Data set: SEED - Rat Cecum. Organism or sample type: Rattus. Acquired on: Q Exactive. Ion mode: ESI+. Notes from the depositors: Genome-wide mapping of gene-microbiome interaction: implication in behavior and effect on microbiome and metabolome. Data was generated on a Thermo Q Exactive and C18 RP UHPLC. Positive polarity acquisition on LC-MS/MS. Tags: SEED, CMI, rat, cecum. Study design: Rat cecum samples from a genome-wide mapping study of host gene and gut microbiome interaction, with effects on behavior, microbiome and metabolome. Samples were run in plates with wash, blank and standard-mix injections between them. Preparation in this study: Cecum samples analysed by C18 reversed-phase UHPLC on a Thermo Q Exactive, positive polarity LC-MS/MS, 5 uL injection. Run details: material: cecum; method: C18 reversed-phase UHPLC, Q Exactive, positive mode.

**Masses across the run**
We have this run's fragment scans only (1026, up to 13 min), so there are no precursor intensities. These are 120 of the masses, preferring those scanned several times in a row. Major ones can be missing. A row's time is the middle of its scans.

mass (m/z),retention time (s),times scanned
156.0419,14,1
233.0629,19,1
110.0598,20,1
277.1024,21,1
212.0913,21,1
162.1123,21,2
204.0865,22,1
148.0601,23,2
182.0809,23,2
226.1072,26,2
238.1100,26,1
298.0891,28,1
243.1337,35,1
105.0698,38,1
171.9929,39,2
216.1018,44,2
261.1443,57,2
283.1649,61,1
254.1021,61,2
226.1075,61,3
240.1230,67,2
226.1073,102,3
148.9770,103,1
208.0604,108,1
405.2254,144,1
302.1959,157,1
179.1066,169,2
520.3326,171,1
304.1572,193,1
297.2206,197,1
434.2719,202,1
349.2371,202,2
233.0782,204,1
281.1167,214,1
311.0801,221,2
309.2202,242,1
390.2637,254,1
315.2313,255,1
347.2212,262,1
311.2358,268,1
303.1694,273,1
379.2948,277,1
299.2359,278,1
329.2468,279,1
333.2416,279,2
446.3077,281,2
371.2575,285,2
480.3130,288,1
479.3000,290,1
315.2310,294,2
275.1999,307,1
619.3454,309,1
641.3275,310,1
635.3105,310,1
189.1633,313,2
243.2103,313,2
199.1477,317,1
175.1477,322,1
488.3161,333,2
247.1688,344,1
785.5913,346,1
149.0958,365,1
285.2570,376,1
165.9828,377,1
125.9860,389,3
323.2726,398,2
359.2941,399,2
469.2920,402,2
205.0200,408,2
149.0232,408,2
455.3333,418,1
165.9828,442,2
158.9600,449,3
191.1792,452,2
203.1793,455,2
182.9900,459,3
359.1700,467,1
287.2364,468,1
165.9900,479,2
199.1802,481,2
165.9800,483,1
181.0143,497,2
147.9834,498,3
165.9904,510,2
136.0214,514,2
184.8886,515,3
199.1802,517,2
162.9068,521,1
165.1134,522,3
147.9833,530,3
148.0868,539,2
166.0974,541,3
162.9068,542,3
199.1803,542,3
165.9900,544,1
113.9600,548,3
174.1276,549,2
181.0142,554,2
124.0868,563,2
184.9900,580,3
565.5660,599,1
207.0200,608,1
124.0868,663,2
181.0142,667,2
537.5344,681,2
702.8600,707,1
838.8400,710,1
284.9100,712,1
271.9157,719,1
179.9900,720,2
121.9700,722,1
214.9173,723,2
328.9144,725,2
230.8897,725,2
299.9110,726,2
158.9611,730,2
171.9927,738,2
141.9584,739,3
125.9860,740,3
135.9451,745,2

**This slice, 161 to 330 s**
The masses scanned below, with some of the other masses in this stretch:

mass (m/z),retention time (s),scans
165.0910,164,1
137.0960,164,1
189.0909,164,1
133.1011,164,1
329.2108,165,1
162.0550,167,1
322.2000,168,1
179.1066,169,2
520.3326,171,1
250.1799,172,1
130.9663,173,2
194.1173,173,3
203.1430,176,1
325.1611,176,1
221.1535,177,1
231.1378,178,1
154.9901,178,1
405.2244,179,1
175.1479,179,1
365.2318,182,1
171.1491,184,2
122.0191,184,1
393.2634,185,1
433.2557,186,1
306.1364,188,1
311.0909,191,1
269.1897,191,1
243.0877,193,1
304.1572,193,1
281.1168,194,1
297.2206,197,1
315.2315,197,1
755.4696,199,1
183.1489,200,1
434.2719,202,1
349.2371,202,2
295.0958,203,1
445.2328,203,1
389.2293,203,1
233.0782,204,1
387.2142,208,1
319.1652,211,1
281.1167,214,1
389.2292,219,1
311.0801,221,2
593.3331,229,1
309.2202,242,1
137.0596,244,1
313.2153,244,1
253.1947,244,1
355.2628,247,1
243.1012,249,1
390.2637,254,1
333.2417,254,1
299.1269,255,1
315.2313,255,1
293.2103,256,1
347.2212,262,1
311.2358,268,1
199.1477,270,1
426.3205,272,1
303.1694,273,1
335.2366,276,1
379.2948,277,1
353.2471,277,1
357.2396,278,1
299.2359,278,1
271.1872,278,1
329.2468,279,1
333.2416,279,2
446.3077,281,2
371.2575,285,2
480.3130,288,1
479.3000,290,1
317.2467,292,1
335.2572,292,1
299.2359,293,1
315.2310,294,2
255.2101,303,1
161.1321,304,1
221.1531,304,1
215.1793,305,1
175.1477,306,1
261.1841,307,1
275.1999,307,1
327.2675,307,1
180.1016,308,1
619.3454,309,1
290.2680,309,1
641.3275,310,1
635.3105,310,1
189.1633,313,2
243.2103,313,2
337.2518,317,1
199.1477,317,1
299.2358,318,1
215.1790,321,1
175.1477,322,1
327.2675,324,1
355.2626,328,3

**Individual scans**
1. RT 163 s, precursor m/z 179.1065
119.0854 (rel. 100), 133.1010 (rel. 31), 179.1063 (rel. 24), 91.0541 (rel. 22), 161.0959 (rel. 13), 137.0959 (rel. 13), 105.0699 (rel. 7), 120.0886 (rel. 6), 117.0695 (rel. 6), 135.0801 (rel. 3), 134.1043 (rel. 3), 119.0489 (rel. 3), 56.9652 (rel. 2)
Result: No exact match. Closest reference: 3-hydroxy-4,6-nonadienoic acid, CCC=CC=CC(O)CC(=O)O ([M+H-H2O]+ 153.0910), shifted by +26.0157 (+C2H2). That gives C11H15O2+. Most simply C2H2 more (two carbons and a double bond), position undetermined. Treat the relationship as a lead only.
Peak assignments: 91.0541 = C7H7+ loss of C4H8O2; 105.0699 = C8H9+ loss of C3H6O2; 117.0695 = C9H9+ loss of C2H6O2; 119.0854 = C9H11+ loss of C2H4O2; 133.1010 = C10H13+ loss of CH2O2; 135.0801 = C9H11O+ loss of C2H4O; 137.0959 = C9H13O+ loss of C2H2O; 161.0959 = C11H13O+ loss of H2O; 179.1063 = C11H15O2+ (precursor)

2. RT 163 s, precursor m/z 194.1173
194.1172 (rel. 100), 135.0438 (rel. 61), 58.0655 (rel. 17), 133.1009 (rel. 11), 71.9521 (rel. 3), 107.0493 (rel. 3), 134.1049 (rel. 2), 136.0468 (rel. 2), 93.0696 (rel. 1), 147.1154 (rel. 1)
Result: Tentatively (4-carboxyphenyl)methyl-trimethylazanium, C[N+](C)(C)Cc1ccc(C(=O)O)cc1 (C11H16NO2, [M]+).
Possible structures for C11H16NO2 [M]+ (probability): (4-carboxyphenyl)methyl-trimethylazanium, C[N+](C)(C)Cc1ccc(C(=O)O)cc1, p=0.56; (3-carboxyphenyl)methyl-trimethylazanium, C[N+](C)(C)Cc1cccc(C(=O)O)c1, p=0.06; something else, p=0.38
Peak assignments: 58.0655 = C3H8N+; 107.0493 = C7H7O+ loss of C4H9NO; 133.1009 = C10H13+ loss of CH3NO2; 135.0438 = C8H7O2+ loss of C3H9N; 194.1172 = C11H16NO2+ (precursor)

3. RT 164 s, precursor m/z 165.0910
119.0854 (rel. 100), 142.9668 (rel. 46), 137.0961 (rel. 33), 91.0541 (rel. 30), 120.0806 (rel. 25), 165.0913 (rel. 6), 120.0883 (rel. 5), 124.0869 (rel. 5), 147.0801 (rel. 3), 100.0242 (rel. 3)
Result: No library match. No confident formula. Neutral losses: CO to 137.0961, CH2O2 to 119.0854. Fragments with one fitting formula: 137.0961 C9H13O+, 120.0806 C8H10N+, 119.0854 C9H11+, 91.0541 C7H7+. Possible markers: 120.0806 (phenylalanine immonium), 91.0541 (benzyl or tropylium).

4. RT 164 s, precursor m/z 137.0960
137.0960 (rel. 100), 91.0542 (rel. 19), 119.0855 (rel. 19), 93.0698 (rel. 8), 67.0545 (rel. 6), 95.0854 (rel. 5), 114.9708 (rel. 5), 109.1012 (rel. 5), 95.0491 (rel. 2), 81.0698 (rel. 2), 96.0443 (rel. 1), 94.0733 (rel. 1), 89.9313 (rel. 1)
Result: The ion is C9H13O+.
Peak assignments: 67.0545 = C5H7+ loss of C4H6O; 81.0698 = C6H9+ loss of C3H4O; 91.0542 = C7H7+ loss of C2H6O; 93.0698 = C7H9+ loss of C2H4O; 95.0491 = C6H7O+ loss of C3H6; 95.0854 = C7H11+ loss of C2H2O; 109.1012 = C8H13+ loss of CO; 119.0855 = C9H11+ loss of H2O; 137.0960 = C9H13O+ (precursor)

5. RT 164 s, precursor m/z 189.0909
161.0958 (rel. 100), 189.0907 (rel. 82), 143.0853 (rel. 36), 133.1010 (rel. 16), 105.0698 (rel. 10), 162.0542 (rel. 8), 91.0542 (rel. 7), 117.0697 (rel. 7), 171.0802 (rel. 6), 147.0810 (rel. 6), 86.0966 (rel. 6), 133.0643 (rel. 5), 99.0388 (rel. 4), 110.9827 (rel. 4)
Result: The ion is C12H13O2+.
Peak assignments: 91.0542 = C7H7+ loss of C5H6O2; 105.0698 = C8H9+ loss of C4H4O2; 117.0697 = C9H9+ loss of C3H4O2; 133.0643 = C9H9O+ loss of C3H4O; 133.1010 = C10H13+ loss of C2O2; 143.0853 = C11H11+ loss of CH2O2; 147.0810 = C10H11O+ loss of C2H2O; 161.0958 = C11H13O+ loss of CO; 171.0802 = C12H11O+ loss of H2O; 189.0907 = C12H13O2+ (precursor)

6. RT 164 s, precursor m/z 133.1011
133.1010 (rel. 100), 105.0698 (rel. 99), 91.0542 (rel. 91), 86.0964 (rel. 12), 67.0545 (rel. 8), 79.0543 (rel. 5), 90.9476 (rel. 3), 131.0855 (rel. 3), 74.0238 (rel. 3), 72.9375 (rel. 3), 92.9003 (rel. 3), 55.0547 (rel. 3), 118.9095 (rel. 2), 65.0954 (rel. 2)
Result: Formula only (level 4): ion C10H13+; adduct uncertain.
Peak assignments: 67.0545 = C5H7+ loss of C5H6; 79.0543 = C6H7+ loss of C4H6; 91.0542 = C7H7+ loss of C3H6; 105.0698 = C8H9+ loss of C2H4; 133.1010 = C10H13+ (precursor)

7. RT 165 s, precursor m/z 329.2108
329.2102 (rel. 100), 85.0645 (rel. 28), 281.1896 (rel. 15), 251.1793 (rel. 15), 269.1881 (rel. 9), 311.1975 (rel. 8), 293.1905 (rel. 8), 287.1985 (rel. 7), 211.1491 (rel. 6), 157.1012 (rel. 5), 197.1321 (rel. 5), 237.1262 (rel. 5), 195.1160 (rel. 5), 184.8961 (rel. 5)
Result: Tentatively 11-Ketoprogesterone, CC(=O)C1CCC2C3CCC4=CC(=O)CCC4(C)C3C(=O)CC12C (C21H28O3, [M+H]+). A better scan would help confirm this.
Possible structures for C21H28O3 [M+H]+ (probability): 11-Ketoprogesterone, CC(=O)C1CCC2C3CCC4=CC(=O)CCC4(C)C3C(=O)CC12C, p=0.57; 6-Ketoprogesterone, CC(=O)C1CCC2C3CC(=O)C4=CC(=O)CCC4(C)C3CCC12C, p=0.07; CC(=O)C1CCC2C3CCC45OC4C(=O)CCC5(C)C3=CCC12C, p=0.05; something else, p=0.31
Peak assignments: 85.0645 = C5H9O+; 157.1012 = C12H13+; 195.1160 = C15H15+; 197.1321 = C15H17+; 251.1793 = C19H23+ loss of C2H6O3; 281.1896 = C20H25O+ loss of CH4O2; 293.1905 = C21H25O+ loss of 2 H2O; 329.2102 = C21H29O3+ (precursor)

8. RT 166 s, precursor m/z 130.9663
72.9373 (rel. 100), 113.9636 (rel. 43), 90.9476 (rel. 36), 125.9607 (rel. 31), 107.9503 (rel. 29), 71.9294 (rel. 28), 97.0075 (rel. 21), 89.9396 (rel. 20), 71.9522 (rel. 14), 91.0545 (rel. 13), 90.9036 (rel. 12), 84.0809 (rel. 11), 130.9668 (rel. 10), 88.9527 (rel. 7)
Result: Likely inorganic or metal-containing ion.

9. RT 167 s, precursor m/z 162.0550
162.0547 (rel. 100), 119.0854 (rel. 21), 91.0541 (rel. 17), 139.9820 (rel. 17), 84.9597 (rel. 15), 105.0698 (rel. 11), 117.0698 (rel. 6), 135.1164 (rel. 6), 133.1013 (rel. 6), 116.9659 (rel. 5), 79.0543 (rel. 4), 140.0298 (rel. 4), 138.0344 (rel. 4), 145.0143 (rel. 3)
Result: The ion is C9H8NO2+. A better scan would help confirm this.

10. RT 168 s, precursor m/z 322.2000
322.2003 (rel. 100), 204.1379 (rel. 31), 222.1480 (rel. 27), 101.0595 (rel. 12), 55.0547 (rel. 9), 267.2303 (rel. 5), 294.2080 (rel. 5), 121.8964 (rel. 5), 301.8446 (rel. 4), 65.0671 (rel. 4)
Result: The ion is C18H28NO4+.
Peak assignments: 55.0547 = C4H7+; 101.0595 = C5H9O2+; 204.1379 = C13H18NO+; 222.1480 = C13H20NO2+; 322.2003 = C18H28NO4+ (precursor)

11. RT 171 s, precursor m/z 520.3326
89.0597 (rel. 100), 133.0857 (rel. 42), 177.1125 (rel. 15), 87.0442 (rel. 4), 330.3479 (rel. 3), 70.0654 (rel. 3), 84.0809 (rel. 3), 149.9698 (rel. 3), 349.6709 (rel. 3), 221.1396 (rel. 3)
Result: C22H46O12, seen as [M+NH4]+. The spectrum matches undecaethylene glycol, OCCOCCOCCOCCOCCOCCOCCOCCOCCOCCOCCO (MSI level 2). (Organooxygen compounds).
Peak assignments: 87.0442 = C4H7O2+; 89.0597 = C4H9O2+ from *CCOCCO; 133.0857 = C6H13O3+ from *CCOCCOCCO; 177.1125 = C8H17O4+ from *CCOCCOCCOCCO

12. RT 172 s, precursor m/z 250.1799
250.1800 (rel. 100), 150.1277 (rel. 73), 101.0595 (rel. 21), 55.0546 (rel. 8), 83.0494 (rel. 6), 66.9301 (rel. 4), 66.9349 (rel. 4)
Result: The ion is C15H24NO2+.
Peak assignments: 55.0546 = C4H7+; 83.0494 = C5H7O+; 101.0595 = C5H9O2+; 150.1277 = C10H16N+; 250.1800 = C15H24NO2+ (precursor)

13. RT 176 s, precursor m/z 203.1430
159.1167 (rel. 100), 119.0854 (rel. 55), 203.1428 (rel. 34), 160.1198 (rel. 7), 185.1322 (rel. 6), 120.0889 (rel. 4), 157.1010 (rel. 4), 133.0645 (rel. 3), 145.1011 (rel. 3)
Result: The ion is C14H19O+. Possibly formed in the source.
Peak assignments: 119.0854 = C9H11+ loss of C5H8O; 159.1167 = C12H15+ loss of C2H4O; 185.1322 = C14H17+ loss of H2O; 203.1428 = C14H19O+ (precursor)

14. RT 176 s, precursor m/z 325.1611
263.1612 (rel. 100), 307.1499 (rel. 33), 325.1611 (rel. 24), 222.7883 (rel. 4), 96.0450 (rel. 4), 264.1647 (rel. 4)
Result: Ion C15H26NaO6+, likely [M+Na]+ of C15H26O6; structure open.
Peak assignments: 263.1612 = C14H24NaO3+ loss of CH2O3; 325.1611 = C15H26NaO6+ (precursor)

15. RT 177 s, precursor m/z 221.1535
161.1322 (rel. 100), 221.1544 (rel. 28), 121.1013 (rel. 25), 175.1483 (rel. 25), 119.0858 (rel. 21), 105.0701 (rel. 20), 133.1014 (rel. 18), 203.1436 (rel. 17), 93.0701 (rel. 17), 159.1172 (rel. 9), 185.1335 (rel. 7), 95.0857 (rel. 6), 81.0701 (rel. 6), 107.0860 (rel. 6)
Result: Ion C14H21O2+, likely [M+H]+ of C14H20O2; structure open.
Peak assignments: 81.0701 = C6H9+; 93.0701 = C7H9+; 95.0857 = C7H11+; 105.0701 = C8H9+; 107.0860 = C8H11+; 119.0858 = C9H11+; 121.1013 = C9H13+; 133.1014 = C10H13+ loss of C4H8O2; 159.1172 = C12H15+ loss of C2H6O2; 161.1322 = C12H17+ loss of C2H4O2; 175.1483 = C13H19+ loss of CH2O2; 203.1436 = C14H19O+ loss of H2O; 221.1544 = C14H21O2+ (precursor)

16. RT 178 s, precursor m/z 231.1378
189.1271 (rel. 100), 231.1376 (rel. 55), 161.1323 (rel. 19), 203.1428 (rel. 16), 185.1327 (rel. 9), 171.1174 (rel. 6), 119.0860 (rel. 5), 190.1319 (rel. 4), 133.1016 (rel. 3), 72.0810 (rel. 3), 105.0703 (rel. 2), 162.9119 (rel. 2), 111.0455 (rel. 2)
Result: The ion is C15H19O2+.
Peak assignments: 119.0860 = C9H11+; 161.1323 = C12H17+ loss of C3H2O2; 171.1174 = C13H15+ loss of C2H4O2; 185.1327 = C14H17+ loss of CH2O2; 189.1271 = C13H17O+ loss of C2H2O; 203.1428 = C14H19O+ loss of CO; 231.1376 = C15H19O2+ (precursor)

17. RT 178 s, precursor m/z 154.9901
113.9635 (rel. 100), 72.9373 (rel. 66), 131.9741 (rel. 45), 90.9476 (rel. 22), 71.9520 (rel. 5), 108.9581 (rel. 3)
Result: Likely inorganic or metal-containing ion.

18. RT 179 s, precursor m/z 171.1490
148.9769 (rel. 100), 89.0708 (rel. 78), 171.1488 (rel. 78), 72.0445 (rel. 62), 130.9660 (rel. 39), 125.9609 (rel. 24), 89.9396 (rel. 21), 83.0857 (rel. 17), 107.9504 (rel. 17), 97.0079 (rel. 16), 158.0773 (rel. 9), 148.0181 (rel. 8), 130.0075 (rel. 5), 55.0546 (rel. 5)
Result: Tentative composition C9H19N2O+.

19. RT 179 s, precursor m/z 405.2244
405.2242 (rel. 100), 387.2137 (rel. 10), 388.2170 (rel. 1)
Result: Ion C21H34NaO6+, likely [M+Na]+ of C21H34O6; structure open.
Possible structures for C21H34O6 [M+Na]+ (probability): Sarcostin, CC(O)C1(O)CCC2(O)C3(O)CC=C4CC(O)CCC4(C)C3CC(O)C12C, p=0.16; CC(O)C1(O)CCC2(O)C3CC=C4CC(O)CCC4(C)C3C(O)C2(O)C1C, p=0.03; something else, p=0.81
Peak assignments: 387.2137 = C21H32NaO5+ loss of H2O; 405.2242 = C21H34NaO6+ (precursor)

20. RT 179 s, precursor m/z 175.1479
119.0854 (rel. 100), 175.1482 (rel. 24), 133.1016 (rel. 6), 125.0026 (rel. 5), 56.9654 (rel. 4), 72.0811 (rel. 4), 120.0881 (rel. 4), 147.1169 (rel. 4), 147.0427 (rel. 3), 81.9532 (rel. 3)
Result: The ion is C13H19+.
Peak assignments: 119.0854 = C9H11+ loss of C4H8; 133.1016 = C10H13+ loss of C3H6; 175.1482 = C13H19+ (precursor)

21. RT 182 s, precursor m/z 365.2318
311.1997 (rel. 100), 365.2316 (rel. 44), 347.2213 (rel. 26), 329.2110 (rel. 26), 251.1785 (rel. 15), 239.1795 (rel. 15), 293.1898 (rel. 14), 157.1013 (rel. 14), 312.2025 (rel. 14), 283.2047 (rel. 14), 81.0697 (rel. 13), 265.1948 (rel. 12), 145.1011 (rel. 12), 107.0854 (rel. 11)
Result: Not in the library, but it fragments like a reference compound (CC(CCC(=O)O)C1CCC2C3C(=O)C(O)C4CC(O)CCC4(C)C3CCC12C) offset by -42.0470 = -C3H6. Formula C21H32O5, [M+H]+. The link is tentative.
Peak assignments: 81.0697 = C6H9+; 107.0854 = C8H11+; 145.1011 = C11H13+; 157.1013 = C12H13+; 239.1795 = C18H23+; 251.1785 = C19H23+; 265.1948 = C20H25+; 283.2047 = C20H27O+; 293.1898 = C21H25O+; 311.1997 = C21H27O2+ loss of 3 H2O; 329.2110 = C21H29O3+ loss of 2 H2O; 347.2213 = C21H31O4+ loss of H2O; 365.2316 = C21H33O5+ (precursor)

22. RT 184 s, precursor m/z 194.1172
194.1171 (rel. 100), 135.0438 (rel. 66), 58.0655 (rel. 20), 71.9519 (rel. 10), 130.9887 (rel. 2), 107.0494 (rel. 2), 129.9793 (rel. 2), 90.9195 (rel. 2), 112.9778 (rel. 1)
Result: Tentatively (4-carboxyphenyl)methyl-trimethylazanium, C[N+](C)(C)Cc1ccc(C(=O)O)cc1 (C11H16NO2, [M]+).
Possible structures for C11H16NO2 [M]+ (probability): (4-carboxyphenyl)methyl-trimethylazanium, C[N+](C)(C)Cc1ccc(C(=O)O)cc1, p=0.57; (3-carboxyphenyl)methyl-trimethylazanium, C[N+](C)(C)Cc1cccc(C(=O)O)c1, p=0.06; something else, p=0.37
Peak assignments: 58.0655 = C3H8N+; 135.0438 = C8H7O2+ loss of C3H9N; 194.1171 = C11H16NO2+ (precursor)

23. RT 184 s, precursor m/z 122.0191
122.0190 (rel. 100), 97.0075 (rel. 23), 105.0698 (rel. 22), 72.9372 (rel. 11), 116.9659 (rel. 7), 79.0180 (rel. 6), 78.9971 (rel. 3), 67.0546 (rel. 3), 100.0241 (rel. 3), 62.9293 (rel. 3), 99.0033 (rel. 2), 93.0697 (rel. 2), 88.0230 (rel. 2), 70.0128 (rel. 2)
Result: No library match. No confident formula.

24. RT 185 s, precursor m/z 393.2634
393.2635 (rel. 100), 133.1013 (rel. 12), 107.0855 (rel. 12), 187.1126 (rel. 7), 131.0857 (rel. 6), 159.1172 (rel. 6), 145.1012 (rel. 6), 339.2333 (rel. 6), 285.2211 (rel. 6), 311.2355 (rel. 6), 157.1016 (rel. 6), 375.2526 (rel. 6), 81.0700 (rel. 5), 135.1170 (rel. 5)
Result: Tentative composition C23H37O5+.
Peak assignments: 81.0700 = C6H9+; 107.0855 = C8H11+; 131.0857 = C10H11+; 133.1013 = C10H13+; 135.1170 = C10H15+; 145.1012 = C11H13+; 157.1016 = C12H13+; 159.1172 = C12H15+; 285.2211 = C20H29O+; 375.2526 = C23H35O4+ loss of H2O; 393.2635 = C23H37O5+ (precursor)

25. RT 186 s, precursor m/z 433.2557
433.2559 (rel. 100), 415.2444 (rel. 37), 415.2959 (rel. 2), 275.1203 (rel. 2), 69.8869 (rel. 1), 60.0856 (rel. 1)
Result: The ion is C23H38NaO6+.
Peak assignments: 415.2444 = C23H36NaO5+ loss of H2O; 433.2559 = C23H38NaO6+ (precursor)

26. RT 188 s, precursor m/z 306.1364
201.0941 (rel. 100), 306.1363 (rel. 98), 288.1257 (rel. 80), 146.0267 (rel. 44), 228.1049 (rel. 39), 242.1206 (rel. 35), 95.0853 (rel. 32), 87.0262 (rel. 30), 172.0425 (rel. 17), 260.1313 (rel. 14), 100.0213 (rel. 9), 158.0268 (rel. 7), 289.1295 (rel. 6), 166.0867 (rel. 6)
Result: Ion C13H24NO5S+, likely [M+H]+ of C13H23NO5S; structure open. Likely class: Carboxylic acids and derivatives.
Peak assignments: 87.0262 = C4H7S+; 95.0853 = C7H11+; 100.0213 = C4H6NS+; 146.0267 = C5H8NO2S+; 158.0268 = C6H8NO2S+; 166.0867 = C9H12NO2+; 172.0425 = C7H10NO2S+; 201.0941 = C10H17O2S+; 228.1049 = C11H18NO2S+ loss of C2H6O3; 242.1206 = C12H20NO2S+ loss of CH2O2 + H2O; 260.1313 = C12H22NO3S+ loss of CH2O2; 288.1257 = C13H22NO4S+ loss of H2O; 306.1363 = C13H24NO5S+ (precursor)

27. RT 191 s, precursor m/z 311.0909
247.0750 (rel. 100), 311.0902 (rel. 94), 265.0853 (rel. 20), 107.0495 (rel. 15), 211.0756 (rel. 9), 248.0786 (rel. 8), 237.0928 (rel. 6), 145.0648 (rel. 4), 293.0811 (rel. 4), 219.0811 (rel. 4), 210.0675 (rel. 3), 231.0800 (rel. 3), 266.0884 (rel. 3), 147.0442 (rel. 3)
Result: Ion C18H15O5+, likely [M+H]+ of C18H14O5; structure open.
Peak assignments: 107.0495 = C7H7O+; 145.0648 = C10H9O+; 211.0756 = C14H11O2+; 219.0811 = C16H11O+ loss of C2H4O4; 247.0750 = C17H11O2+ loss of CH2O2 + H2O; 265.0853 = C17H13O3+ loss of CH2O2; 293.0811 = C18H13O4+ loss of H2O; 311.0902 = C18H15O5+ (precursor)

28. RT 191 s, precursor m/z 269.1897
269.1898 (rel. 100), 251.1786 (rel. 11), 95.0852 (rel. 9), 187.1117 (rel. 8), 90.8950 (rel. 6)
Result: The ion is C19H25O+.
Possible structures (probability): 6-Dehydrotestosterone, CC12CCC(=O)C=C1C=CC1C2CCC2(C)C(O)CCC12 as [M+H-H2O]+, p=0.20; CC1(C)CC(=O)C=C2CCC3C(=C21)C=CC1CCCC13 as [M+H]+, p=0.11; OC12CCCCCC1CCC1c3ccccc3C=CC12 as [M+H]+, p=0.06; something else, p=0.63
Peak assignments: 95.0852 = C7H11+; 187.1117 = C13H15O+ loss of C6H10; 251.1786 = C19H23+ loss of H2O; 269.1898 = C19H25O+ (precursor)

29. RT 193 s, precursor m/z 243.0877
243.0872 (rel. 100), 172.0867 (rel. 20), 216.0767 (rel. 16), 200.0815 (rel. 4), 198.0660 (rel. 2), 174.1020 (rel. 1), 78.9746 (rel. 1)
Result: Best structure, with high confidence: lumichrome, Cc1cc2nc3[nH]c(=O)[nH]c(=O)c3nc2cc1C (C12H10N4O2, [M+H]+). Likely class: Pteridines and derivatives.
Possible structures for C12H10N4O2 [M+H]+ (probability): lumichrome, Cc1cc2nc3[nH]c(=O)[nH]c(=O)c3nc2cc1C, p=0.95; something else, p=0.05
Peak assignments: 172.0867 = C10H10N3+ loss of C2HNO2; 198.0660 = C11H8N3O+ loss of CH3NO; 200.0815 = C11H10N3O+ loss of HNCO; 216.0767 = C11H10N3O2+ loss of HCN; 243.0872 = C12H11N4O2+ (precursor)

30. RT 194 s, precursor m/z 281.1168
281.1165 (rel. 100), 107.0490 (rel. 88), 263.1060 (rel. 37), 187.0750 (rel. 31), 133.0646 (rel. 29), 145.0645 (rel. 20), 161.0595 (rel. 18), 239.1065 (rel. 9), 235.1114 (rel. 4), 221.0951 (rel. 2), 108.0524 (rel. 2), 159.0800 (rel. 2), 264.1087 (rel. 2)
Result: The ion is C18H17O3+.
Peak assignments: 107.0490 = C7H7O+; 133.0646 = C9H9O+; 145.0645 = C10H9O+; 161.0595 = C10H9O2+; 187.0750 = C12H11O2+ loss of C6H6O; 235.1114 = C17H15O+ loss of CH2O2; 239.1065 = C16H15O2+ loss of C2H2O; 263.1060 = C18H15O2+ loss of H2O; 281.1165 = C18H17O3+ (precursor)

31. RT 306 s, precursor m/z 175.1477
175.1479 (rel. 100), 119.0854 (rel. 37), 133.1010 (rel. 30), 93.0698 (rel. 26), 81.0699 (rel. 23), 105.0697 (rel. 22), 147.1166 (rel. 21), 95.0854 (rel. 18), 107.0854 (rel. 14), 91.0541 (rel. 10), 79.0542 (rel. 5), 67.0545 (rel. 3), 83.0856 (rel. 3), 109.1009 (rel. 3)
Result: The ion is C13H19+.
Peak assignments: 67.0545 = C5H7+; 79.0542 = C6H7+ loss of C7H12; 81.0699 = C6H9+ loss of C7H10; 83.0856 = C6H11+ loss of C7H8; 91.0541 = C7H7+ loss of C6H12; 93.0698 = C7H9+ loss of C6H10; 95.0854 = C7H11+ loss of C6H8; 105.0697 = C8H9+ loss of C5H10; 107.0854 = C8H11+ loss of C5H8; 109.1009 = C8H13+ loss of C5H6; 119.0854 = C9H11+ loss of C4H8; 133.1010 = C10H13+ loss of C3H6; 147.1166 = C11H15+ loss of C2H4; 175.1479 = C13H19+ (precursor)

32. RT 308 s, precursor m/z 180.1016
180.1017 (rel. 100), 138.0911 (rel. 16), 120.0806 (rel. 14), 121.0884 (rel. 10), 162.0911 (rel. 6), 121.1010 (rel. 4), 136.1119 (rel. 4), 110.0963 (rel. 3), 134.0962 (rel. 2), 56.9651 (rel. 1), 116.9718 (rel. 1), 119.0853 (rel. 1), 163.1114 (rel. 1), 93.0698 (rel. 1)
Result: The ion is C10H14NO2+.
Peak assignments: 93.0698 = C7H9+ loss of C3H5NO2; 110.0963 = C7H12N+ loss of C3H2O2; 119.0853 = C9H11+ loss of CH3NO2; 120.0806 = C8H10N+ loss of C2H4O2; 121.0884 = C8H11N+•; 121.1010 = C9H13+ loss of CHNO2; 134.0962 = C9H12N+ loss of CH2O2; 136.1119 = C9H14N+ loss of CO2; 138.0911 = C8H12NO+ loss of C2H2O; 162.0911 = C10H12NO+ loss of H2O; 180.1017 = C10H14NO2+ (precursor)

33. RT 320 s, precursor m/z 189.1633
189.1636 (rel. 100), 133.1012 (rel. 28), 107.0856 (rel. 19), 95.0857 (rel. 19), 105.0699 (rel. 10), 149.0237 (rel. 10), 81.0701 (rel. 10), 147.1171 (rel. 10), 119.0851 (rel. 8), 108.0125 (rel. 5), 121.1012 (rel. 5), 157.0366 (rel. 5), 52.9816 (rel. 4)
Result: The ion is C14H21+.
Peak assignments: 81.0701 = C6H9+; 95.0857 = C7H11+ loss of C7H10; 105.0699 = C8H9+ loss of C6H12; 107.0856 = C8H11+ loss of C6H10; 119.0851 = C9H11+ loss of C5H10; 121.1012 = C9H13+ loss of C5H8; 133.1012 = C10H13+ loss of C4H8; 147.1171 = C11H15+ loss of C3H6; 189.1636 = C14H21+ (precursor)

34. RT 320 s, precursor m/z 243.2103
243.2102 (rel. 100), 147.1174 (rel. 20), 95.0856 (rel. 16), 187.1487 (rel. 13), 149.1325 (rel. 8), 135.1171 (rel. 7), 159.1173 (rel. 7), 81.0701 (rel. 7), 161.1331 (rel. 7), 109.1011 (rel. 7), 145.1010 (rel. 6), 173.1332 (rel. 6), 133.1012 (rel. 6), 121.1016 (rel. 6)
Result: The ion is C18H27+.
Peak assignments: 81.0701 = C6H9+; 95.0856 = C7H11+; 109.1011 = C8H13+; 121.1016 = C9H13+; 133.1012 = C10H13+; 135.1171 = C10H15+; 145.1010 = C11H13+ loss of C7H14; 147.1174 = C11H15+ loss of C7H12; 149.1325 = C11H17+ loss of C7H10; 159.1173 = C12H15+ loss of C6H12; 161.1331 = C12H17+ loss of C6H10; 173.1332 = C13H17+ loss of C5H10; 187.1487 = C14H19+ loss of C4H8; 243.2102 = C18H27+ (precursor)

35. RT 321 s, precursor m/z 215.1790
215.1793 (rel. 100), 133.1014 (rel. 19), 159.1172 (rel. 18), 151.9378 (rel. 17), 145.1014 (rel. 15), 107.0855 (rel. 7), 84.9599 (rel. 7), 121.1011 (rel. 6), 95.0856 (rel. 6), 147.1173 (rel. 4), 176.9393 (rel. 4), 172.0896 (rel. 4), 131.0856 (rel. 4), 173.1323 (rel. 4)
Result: The ion is C16H23+.
Peak assignments: 95.0856 = C7H11+; 107.0855 = C8H11+; 121.1011 = C9H13+ loss of C7H10; 131.0856 = C10H11+ loss of C6H12; 133.1014 = C10H13+ loss of C6H10; 145.1014 = C11H13+ loss of C5H10; 147.1173 = C11H15+ loss of C5H8; 159.1172 = C12H15+ loss of C4H8; 173.1323 = C13H17+ loss of C3H6; 215.1793 = C16H23+ (precursor)

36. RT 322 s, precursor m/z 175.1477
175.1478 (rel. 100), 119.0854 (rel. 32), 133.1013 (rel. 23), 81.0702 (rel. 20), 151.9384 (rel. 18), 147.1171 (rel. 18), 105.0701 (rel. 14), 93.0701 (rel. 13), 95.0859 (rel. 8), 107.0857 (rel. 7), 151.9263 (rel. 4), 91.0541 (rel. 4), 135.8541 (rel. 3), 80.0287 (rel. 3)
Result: The ion is C13H19+.
Peak assignments: 81.0702 = C6H9+ loss of C7H10; 91.0541 = C7H7+ loss of C6H12; 93.0701 = C7H9+ loss of C6H10; 95.0859 = C7H11+ loss of C6H8; 105.0701 = C8H9+ loss of C5H10; 107.0857 = C8H11+ loss of C5H8; 119.0854 = C9H11+ loss of C4H8; 133.1013 = C10H13+ loss of C3H6; 147.1171 = C11H15+ loss of C2H4; 175.1478 = C13H19+ (precursor)

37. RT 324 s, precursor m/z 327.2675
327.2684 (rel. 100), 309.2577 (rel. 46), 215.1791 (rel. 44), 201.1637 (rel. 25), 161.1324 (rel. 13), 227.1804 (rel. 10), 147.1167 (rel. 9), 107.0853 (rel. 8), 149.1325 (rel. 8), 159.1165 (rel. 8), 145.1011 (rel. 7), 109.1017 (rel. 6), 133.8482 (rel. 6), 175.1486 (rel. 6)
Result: The ion is C23H35O+. Likely class: Steroids and steroid derivatives.
Possible structures (probability): C=C1C=CCC23CCC4C(CCC5CC(O)CCC54C)C2CCC13 as [M+H]+, p=0.17; C#CC(C)C1CCC2C3CC=C4CC(O)CCC4(C)C3CCC12C as [M+H]+, p=0.09; CC1CC(O)CC2CCC3=C4CCC5CCCCC5C4=CCC3C12 as [M+H]+, p=0.05; C=C=CC(O)C1CCC2C3CCC4CC(O)CCC4(C)C3CCC12C as [M+H-H2O]+, p=0.04; something else, p=0.65
Peak assignments: 107.0853 = C8H11+; 109.1017 = C8H13+; 145.1011 = C11H13+; 147.1167 = C11H15+; 149.1325 = C11H17+; 159.1165 = C12H15+; 161.1324 = C12H17+; 175.1486 = C13H19+; 201.1637 = C15H21+; 215.1791 = C16H23+; 309.2577 = C23H33+ loss of H2O; 327.2684 = C23H35O+ (precursor)

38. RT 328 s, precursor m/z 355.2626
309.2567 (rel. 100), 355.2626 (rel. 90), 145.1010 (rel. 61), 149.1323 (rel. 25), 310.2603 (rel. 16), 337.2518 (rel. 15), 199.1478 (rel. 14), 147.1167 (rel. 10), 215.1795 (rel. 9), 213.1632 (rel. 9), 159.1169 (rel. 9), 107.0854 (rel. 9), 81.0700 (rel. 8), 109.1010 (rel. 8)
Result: 12-Ketolithocholic acid, C24H38O4, [M+H-2H2O]+, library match (level 2). SMILES C(CC(C)C1CCC2C3CCC4CC(O)CCC4(C)C3CC(=O)C12C)C(=O)O Ambiguous: CC(C=CC(=O)O)C1CCC2C3CCC4CC(O)CCC4(C)C3CC(O)C12C fits too. Class: Steroids and steroid derivatives.
Peak assignments: 107.0854 = C8H11+; 109.1010 = C8H13+; 145.1010 = C11H13+; 147.1167 = C11H15+; 149.1323 = C11H17+; 159.1169 = C12H15+; 199.1478 = C15H19+; 213.1632 = C16H21+; 215.1795 = C16H23+; 309.2567 = C23H33+ loss of CH2O2; 337.2518 = C24H33O+ loss of H2O; 355.2626 = C24H35O2+ (precursor)

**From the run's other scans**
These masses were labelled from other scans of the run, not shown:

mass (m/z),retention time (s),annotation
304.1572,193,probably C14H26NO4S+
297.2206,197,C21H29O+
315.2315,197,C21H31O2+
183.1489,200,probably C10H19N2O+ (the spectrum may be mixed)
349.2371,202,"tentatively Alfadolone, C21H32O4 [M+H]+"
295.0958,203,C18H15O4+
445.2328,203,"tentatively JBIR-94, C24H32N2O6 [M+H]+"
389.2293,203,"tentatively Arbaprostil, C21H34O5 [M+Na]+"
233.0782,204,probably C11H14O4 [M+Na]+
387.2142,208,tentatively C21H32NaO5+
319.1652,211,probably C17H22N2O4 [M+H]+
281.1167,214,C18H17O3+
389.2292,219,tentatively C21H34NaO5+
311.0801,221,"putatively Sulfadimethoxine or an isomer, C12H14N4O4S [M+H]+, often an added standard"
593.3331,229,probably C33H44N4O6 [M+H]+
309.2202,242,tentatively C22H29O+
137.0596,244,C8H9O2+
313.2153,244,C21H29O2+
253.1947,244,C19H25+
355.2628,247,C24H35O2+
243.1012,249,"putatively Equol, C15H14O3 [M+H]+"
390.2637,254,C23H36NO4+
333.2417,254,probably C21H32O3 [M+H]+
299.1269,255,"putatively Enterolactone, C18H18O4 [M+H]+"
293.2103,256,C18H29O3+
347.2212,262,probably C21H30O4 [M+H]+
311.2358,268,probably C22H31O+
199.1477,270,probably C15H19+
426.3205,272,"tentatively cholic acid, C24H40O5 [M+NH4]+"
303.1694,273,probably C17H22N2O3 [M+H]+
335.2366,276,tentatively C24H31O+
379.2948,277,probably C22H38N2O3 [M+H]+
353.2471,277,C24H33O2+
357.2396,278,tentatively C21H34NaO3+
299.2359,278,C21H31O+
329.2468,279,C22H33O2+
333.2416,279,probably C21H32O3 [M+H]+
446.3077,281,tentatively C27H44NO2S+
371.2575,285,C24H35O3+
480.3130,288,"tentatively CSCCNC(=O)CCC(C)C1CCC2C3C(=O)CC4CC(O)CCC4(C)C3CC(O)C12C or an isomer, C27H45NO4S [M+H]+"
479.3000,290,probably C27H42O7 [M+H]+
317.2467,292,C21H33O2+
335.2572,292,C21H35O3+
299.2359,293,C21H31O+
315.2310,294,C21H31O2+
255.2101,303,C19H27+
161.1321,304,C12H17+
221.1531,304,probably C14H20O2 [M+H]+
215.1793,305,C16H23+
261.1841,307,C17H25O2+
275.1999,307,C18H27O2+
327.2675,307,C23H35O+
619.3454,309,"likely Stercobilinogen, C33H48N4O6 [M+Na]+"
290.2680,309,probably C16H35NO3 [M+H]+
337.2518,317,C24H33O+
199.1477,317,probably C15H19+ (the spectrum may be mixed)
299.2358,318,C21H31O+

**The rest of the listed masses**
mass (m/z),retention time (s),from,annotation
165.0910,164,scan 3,no label
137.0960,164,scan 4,C9H13O+
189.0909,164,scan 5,C12H13O2+
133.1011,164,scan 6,C10H13+
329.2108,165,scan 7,"tentatively 11-Ketoprogesterone, C21H28O3 [M+H]+"
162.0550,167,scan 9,probably C9H8NO2+
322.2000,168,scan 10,C18H28NO4+
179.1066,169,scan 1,C11H15O2+
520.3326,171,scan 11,"putatively undecaethylene glycol, C22H46O12 [M+NH4]+, usually a lab contaminant"
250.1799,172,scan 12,C15H24NO2+
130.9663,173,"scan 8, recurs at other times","probably an inorganic or metal-containing ion (perhaps background, or a peak's tail)"
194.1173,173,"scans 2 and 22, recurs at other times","tentatively (4-carboxyphenyl)methyl-trimethylazanium, C11H16NO2 [M]+, usually a lab contaminant (perhaps background, or a peak's tail)"
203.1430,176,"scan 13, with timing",probably [M+H-H2O]+ of the molecule that gives 221.1535 (C14H20O2)
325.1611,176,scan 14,probably C15H26O6 [M+Na]+
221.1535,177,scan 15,probably C14H20O2 [M+H]+
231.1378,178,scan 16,C15H19O2+
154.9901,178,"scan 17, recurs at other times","probably an inorganic or metal-containing ion (perhaps background, or a peak's tail)"
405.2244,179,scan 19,probably C21H34O6 [M+Na]+
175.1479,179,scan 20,C13H19+
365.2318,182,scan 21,probably C21H32O5 [M+H]+
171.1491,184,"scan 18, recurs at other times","tentatively C9H19N2O+ (perhaps background, or a peak's tail)"
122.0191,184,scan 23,no label
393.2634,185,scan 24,tentatively C23H37O5+
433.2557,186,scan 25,C23H38NaO6+
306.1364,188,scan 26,probably C13H23NO5S [M+H]+
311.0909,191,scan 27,probably C18H14O5 [M+H]+
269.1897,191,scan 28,C19H25O+
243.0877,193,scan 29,"lumichrome, C12H10N4O2 [M+H]+"
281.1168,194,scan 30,C18H17O3+
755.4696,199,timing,probably [2M+Na]+ of the molecule that gives 389.2293 (tentatively Arbaprostil)
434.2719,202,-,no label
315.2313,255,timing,probably [M+H-H2O]+ of the molecule that gives 333.2417 (C21H32O3)
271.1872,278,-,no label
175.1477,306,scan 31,C13H19+
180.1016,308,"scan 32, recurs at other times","C10H14NO2+ (perhaps background, or a peak's tail)"
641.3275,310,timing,probably [M+2Na-H]+ of the molecule that gives 619.3454 (likely Stercobilinogen)
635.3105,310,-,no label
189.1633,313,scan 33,C14H21+
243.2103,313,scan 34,C18H27+
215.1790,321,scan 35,C16H23+
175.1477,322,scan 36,C13H19+
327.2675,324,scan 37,C23H35O+
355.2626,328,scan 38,"putatively 12-Ketolithocholic acid or an isomer, C24H38O4 [M+H-2H2O]+"

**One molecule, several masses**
- At 177 s, 2 masses probably come from one molecule, C14H20O2: 221.1535 [M+H]+ and 203.1430 [M+H-H2O]+.
- At 203 s, 2 masses probably come from one molecule, tentatively Arbaprostil (C21H34O5): 389.2293 [M+Na]+ and 755.4696 [2M+Na]+.
- At 254 s, 2 masses probably come from one molecule, C21H32O3: 333.2417 [M+H]+ and 315.2313 [M+H-H2O]+.
- At 309 s, 2 masses probably come from one molecule, likely Stercobilinogen (C33H48N4O6): 619.3454 [M+Na]+ and 641.3275 [M+2Na-H]+.